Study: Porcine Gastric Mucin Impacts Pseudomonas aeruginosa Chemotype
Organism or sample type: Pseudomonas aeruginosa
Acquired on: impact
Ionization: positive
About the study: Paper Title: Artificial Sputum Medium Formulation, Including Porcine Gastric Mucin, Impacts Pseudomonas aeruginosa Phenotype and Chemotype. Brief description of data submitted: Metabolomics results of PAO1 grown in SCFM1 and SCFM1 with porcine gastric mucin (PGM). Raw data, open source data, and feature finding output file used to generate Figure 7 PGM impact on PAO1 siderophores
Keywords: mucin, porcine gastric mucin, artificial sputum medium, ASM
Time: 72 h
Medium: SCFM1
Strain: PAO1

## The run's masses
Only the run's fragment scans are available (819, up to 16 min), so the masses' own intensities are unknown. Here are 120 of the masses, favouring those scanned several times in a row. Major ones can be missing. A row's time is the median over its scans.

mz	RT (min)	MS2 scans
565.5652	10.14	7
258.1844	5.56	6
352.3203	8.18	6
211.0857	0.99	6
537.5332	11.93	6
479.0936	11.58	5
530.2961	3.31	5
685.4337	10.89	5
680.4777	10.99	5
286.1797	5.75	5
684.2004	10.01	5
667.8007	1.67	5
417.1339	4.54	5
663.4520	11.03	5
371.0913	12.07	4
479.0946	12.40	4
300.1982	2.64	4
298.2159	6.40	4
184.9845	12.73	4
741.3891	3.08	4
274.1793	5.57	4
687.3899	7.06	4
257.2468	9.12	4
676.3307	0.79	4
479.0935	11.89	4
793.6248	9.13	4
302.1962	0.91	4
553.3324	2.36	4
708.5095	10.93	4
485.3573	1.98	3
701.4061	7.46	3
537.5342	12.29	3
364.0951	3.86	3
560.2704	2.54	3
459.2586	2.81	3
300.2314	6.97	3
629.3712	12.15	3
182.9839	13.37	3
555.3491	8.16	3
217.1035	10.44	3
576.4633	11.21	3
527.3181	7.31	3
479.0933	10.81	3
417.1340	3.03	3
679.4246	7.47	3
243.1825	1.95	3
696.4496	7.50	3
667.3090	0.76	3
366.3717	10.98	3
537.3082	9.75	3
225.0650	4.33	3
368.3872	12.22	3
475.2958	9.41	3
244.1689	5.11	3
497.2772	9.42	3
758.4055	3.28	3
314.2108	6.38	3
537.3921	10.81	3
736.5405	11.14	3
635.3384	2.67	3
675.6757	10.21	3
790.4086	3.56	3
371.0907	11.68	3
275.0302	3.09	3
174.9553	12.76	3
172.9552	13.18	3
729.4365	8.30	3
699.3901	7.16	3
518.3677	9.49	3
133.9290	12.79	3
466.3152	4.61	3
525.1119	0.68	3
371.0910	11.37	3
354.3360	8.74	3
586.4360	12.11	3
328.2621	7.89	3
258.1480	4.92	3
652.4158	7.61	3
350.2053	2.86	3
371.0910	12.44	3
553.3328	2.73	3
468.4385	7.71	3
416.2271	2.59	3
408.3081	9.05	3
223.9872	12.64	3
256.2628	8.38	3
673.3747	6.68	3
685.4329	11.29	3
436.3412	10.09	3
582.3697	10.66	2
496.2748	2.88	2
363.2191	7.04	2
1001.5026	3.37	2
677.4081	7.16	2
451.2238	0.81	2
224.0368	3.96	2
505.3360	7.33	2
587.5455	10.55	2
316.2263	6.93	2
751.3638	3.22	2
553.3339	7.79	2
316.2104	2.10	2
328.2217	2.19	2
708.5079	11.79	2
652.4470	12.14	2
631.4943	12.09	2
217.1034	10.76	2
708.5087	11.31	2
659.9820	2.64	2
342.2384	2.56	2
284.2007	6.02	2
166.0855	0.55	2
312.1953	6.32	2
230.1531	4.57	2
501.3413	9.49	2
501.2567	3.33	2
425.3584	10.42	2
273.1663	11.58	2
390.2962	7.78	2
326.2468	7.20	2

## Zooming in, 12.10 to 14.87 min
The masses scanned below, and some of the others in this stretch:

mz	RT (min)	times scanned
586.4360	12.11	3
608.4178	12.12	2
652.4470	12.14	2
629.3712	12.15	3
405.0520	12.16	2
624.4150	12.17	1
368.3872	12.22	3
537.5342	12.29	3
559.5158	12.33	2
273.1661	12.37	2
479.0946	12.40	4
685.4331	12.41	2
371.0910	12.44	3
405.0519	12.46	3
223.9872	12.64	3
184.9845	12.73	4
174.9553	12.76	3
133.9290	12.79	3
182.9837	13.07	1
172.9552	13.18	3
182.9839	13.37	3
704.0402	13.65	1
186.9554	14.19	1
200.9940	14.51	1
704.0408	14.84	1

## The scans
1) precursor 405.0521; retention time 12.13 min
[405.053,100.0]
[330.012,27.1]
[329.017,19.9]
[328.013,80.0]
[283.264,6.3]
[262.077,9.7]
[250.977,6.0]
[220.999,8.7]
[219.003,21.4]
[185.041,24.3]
Ion C24H18ClS2+, likely [M]+ of C24H18ClS2; structure open.
Possible structures for C24H18ClS2 [M]+ (probability):
  Clc1ccc(Sc2ccc([S+](c3ccccc3)c3ccccc3)cc2)cc1 (in silico) 0.18
  (4-chlorophenyl)-phenyl-(4-phenylsulfanylphenyl)sulfanium, Clc1ccc([S+](c2ccccc2)c2ccc(Sc3ccccc3)cc2)cc1 0.08
  something else 0.74
Annotated peaks:
  185.041 C12H9S+
  219.003 C12H8ClS+
  328.013 C18H13ClS2+•
  405.053 precursor

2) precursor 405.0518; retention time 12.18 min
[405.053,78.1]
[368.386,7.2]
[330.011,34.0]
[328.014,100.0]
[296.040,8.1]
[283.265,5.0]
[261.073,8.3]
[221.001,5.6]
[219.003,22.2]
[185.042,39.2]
Ion C24H18ClS2+, likely [M]+ of C24H18ClS2; structure open.
Possible structures for C24H18ClS2 [M]+ (probability):
  Clc1ccc(Sc2ccc([S+](c3ccccc3)c3ccccc3)cc2)cc1 (in silico) 0.18
  (4-chlorophenyl)-phenyl-(4-phenylsulfanylphenyl)sulfanium, Clc1ccc([S+](c2ccccc2)c2ccc(Sc3ccccc3)cc2)cc1 0.08
  something else 0.74
Annotated peaks:
  185.042 C12H9S+
  261.073 C18H13S+
  328.014 C18H13ClS2+•
  405.053 precursor

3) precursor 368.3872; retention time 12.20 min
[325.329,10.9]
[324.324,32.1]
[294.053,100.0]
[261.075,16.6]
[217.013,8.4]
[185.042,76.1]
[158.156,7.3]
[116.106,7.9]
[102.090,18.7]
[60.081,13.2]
Small ions: 60.081 C3H10N+. Formula: undetermined. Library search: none.

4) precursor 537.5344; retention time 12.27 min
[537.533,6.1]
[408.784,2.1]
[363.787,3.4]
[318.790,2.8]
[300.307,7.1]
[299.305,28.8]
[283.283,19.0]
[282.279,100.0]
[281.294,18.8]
[M+H]+ of C34H68N2O2; a weak lead is N-[2-(hexadecanoylamino)ethyl]hexadecanamide, CCCCCCCCCCCCCCCC(=O)NCCNC(=O)CCCCCCCCCCCCCCC or something close to it.
Annotated peaks:
  281.294 C18H37N2+
  282.279 C18H36NO+
  299.305 C18H39N2O+
  537.533 precursor

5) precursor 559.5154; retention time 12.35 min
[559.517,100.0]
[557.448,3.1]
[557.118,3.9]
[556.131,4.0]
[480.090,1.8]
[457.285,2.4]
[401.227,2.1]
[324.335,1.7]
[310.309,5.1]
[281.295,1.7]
Appears at about the same time as scan 4, and together they fit one molecule, C34H68N2O2, as [M+H]+ there and [M+Na]+ here. The ion is then C34H68N2NaO2+.

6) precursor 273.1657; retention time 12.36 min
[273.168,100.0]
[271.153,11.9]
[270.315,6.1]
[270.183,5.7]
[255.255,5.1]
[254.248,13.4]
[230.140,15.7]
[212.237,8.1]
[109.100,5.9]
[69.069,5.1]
Small ions: 69.069 C5H9+. Formula: undetermined. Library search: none.

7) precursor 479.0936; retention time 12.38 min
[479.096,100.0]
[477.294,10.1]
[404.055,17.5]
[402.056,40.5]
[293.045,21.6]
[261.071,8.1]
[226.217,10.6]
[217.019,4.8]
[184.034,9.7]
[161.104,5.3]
Ion C30H23S3+, likely [M]+ of C30H23S3; structure open. Class: Thioethers. This scan alone may not settle the call.
Possible structures for C30H23S3 [M]+ (probability):
  phenyl-bis(4-phenylsulfanylphenyl)sulfanium, c1ccc(Sc2ccc([S+](c3ccccc3)c3ccc(Sc4ccccc4)cc3)cc2)cc1 0.41
  c1ccc(Sc2ccc(Sc3ccc([S+](c4ccccc4)c4ccccc4)cc3)cc2)cc1 0.08
  something else 0.51
Annotated peaks:
  184.034 C12H8S+•
  261.071 C18H13S+
  293.045 C18H13S2+
  402.056 C24H18S3+•
  479.096 precursor

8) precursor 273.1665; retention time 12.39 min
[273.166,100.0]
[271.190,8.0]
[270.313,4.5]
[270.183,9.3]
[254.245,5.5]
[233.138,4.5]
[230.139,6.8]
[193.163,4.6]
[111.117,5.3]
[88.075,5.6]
Small ions: 111.117 C8H15+, 88.075 C4H10NO+. Formula: undetermined. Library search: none.

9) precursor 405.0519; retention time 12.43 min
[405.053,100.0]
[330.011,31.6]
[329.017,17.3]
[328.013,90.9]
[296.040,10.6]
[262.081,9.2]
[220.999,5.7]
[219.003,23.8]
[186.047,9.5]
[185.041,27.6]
Ion C24H18ClS2+, likely [M]+ of C24H18ClS2; structure open.
Possible structures for C24H18ClS2 [M]+ (probability):
  Clc1ccc(Sc2ccc([S+](c3ccccc3)c3ccccc3)cc2)cc1 (in silico) 0.18
  (4-chlorophenyl)-phenyl-(4-phenylsulfanylphenyl)sulfanium, Clc1ccc([S+](c2ccccc2)c2ccc(Sc3ccccc3)cc2)cc1 0.08
  something else 0.74
Annotated peaks:
  185.041 C12H9S+
  219.003 C12H8ClS+
  262.081 C18H14S+•
  296.040 C18H13ClS+•
  328.013 C18H13ClS2+•
  405.053 precursor

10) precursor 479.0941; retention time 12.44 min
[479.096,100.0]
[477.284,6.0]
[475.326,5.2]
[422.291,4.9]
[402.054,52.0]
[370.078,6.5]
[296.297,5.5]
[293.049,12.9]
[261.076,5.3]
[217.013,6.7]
Ion C30H23S3+, likely [M]+ of C30H23S3; structure open. Class: Thioethers. This scan alone may not settle the call.
Possible structures for C30H23S3 [M]+ (probability):
  phenyl-bis(4-phenylsulfanylphenyl)sulfanium, c1ccc(Sc2ccc([S+](c3ccccc3)c3ccc(Sc4ccccc4)cc3)cc2)cc1 0.41
  c1ccc(Sc2ccc(Sc3ccc([S+](c4ccccc4)c4ccccc4)cc3)cc2)cc1 0.08
  something else 0.51
Annotated peaks:
  217.013 C12H9S2+
  370.078 C27H14S+•
  479.096 precursor

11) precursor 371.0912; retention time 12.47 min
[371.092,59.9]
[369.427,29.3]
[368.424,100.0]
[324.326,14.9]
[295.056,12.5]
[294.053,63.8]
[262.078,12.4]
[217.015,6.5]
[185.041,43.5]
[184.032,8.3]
Best ion formula, uncertain: C24H19S2+.

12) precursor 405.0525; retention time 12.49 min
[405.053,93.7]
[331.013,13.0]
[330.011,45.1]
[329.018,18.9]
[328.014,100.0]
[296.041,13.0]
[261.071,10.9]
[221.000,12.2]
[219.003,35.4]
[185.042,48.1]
Ion C24H18ClS2+, likely [M]+ of C24H18ClS2; structure open.
Possible structures for C24H18ClS2 [M]+ (probability):
  Clc1ccc(Sc2ccc([S+](c3ccccc3)c3ccccc3)cc2)cc1 (in silico) 0.18
  (4-chlorophenyl)-phenyl-(4-phenylsulfanylphenyl)sulfanium, Clc1ccc([S+](c2ccccc2)c2ccc(Sc3ccccc3)cc2)cc1 0.08
  something else 0.74
Annotated peaks:
  185.042 C12H9S+
  219.003 C12H8ClS+
  261.071 C18H13S+
  296.041 C18H13ClS+•
  328.014 C18H13ClS2+•
  405.053 precursor

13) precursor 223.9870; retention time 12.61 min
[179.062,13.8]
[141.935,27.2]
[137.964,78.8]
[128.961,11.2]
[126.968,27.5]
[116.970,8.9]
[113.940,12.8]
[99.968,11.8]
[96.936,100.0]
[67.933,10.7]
Reads as inorganic or metal-containing ion.

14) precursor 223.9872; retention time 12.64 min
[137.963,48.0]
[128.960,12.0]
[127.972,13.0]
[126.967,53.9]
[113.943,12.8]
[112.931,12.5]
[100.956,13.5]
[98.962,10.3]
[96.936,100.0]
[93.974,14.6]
Reads as inorganic or metal-containing ion.

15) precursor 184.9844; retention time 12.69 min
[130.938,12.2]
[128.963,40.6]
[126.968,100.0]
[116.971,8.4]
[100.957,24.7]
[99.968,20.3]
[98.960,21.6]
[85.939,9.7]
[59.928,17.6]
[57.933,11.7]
Reads as inorganic or metal-containing ion.

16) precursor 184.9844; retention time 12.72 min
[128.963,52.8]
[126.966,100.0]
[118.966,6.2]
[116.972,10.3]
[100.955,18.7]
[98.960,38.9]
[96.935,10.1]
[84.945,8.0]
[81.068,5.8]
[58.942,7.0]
Reads as inorganic or metal-containing ion.

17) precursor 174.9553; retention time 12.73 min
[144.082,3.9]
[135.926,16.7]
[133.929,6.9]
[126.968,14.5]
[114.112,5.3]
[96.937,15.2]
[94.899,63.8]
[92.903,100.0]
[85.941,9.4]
Reads as inorganic or metal-containing ion.

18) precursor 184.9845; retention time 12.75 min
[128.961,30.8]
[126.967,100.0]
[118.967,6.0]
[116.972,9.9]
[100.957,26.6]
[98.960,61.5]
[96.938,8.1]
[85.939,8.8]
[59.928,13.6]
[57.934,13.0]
Reads as inorganic or metal-containing ion.

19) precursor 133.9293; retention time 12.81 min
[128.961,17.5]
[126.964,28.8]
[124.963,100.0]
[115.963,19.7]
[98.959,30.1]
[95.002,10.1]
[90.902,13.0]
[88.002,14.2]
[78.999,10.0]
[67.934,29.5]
Reads as inorganic or metal-containing ion.

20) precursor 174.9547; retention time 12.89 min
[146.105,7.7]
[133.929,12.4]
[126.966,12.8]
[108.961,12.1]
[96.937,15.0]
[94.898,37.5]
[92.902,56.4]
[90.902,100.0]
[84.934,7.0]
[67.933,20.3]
Reads as inorganic or metal-containing ion.

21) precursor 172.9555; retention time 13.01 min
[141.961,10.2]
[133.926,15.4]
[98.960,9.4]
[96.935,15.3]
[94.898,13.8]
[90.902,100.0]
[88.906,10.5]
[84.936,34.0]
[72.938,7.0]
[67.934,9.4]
Reads as inorganic or metal-containing ion.

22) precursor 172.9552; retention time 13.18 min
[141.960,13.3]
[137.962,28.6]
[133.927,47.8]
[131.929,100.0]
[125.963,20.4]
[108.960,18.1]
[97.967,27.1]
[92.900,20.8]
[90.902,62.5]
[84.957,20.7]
Reads as inorganic or metal-containing ion.

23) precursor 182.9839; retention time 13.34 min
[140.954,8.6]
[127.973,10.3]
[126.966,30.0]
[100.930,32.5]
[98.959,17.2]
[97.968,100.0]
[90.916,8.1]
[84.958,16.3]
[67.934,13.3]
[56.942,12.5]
Reads as inorganic or metal-containing ion.

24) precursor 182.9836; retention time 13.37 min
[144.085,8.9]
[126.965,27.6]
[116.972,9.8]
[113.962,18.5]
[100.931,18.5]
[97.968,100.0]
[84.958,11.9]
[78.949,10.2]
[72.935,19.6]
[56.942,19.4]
Reads as inorganic or metal-containing ion.

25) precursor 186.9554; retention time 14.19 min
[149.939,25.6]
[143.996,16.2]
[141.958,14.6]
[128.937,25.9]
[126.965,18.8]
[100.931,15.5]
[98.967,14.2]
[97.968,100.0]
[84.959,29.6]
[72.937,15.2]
Reads as inorganic or metal-containing ion.

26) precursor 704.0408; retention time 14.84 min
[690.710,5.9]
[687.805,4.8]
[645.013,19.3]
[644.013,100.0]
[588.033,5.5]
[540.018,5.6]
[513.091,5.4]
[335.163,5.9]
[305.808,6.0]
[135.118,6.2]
Level 4: C19H21ClF3N3O20 | [M+H]+.
Annotated peaks:
  135.118 C7H16FO+
  644.013 C17H19ClF2N2O20+•

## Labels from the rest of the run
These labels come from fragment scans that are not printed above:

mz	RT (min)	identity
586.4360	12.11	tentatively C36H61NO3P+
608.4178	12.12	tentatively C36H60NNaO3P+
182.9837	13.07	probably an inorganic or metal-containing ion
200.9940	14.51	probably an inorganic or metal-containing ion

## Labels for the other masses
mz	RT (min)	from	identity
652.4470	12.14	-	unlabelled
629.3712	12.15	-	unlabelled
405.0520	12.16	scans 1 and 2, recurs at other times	probably C24H18ClS2 [M]+ (perhaps background, or a peak's tail)
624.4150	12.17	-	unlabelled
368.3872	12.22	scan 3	unlabelled
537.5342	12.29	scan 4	tentatively N-[2-(hexadecanoylamino)ethyl]hexadecanamide or an isomer, C34H68N2O2 [M+H]+, usually a lab contaminant
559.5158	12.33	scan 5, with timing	probably [M+Na]+ of the molecule that gives 537.5342 (tentatively N-[2-(hexadecanoylamino)ethyl]hexadecanamide or an isomer), usually a lab contaminant
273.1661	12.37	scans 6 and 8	unlabelled
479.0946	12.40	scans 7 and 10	probably C30H23S3 [M]+
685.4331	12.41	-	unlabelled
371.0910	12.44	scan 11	tentatively C24H19S2+
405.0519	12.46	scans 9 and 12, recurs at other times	probably C24H18ClS2 [M]+ (perhaps background, or a peak's tail)
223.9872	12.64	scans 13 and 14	probably an inorganic or metal-containing ion
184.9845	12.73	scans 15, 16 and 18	probably an inorganic or metal-containing ion
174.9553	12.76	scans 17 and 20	probably an inorganic or metal-containing ion
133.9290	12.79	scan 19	probably an inorganic or metal-containing ion
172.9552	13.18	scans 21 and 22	probably an inorganic or metal-containing ion
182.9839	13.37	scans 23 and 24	probably an inorganic or metal-containing ion
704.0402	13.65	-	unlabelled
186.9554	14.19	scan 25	probably an inorganic or metal-containing ion
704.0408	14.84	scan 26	probably C19H21ClF3N3O20 [M+H]+

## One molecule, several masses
- At 12.29 min, 2 masses probably come from one molecule, tentatively N-[2-(hexadecanoylamino)ethyl]hexadecanamide or an isomer (C34H68N2O2), usually a lab contaminant: 537.5342 [M+H]+ and 559.5158 [M+Na]+.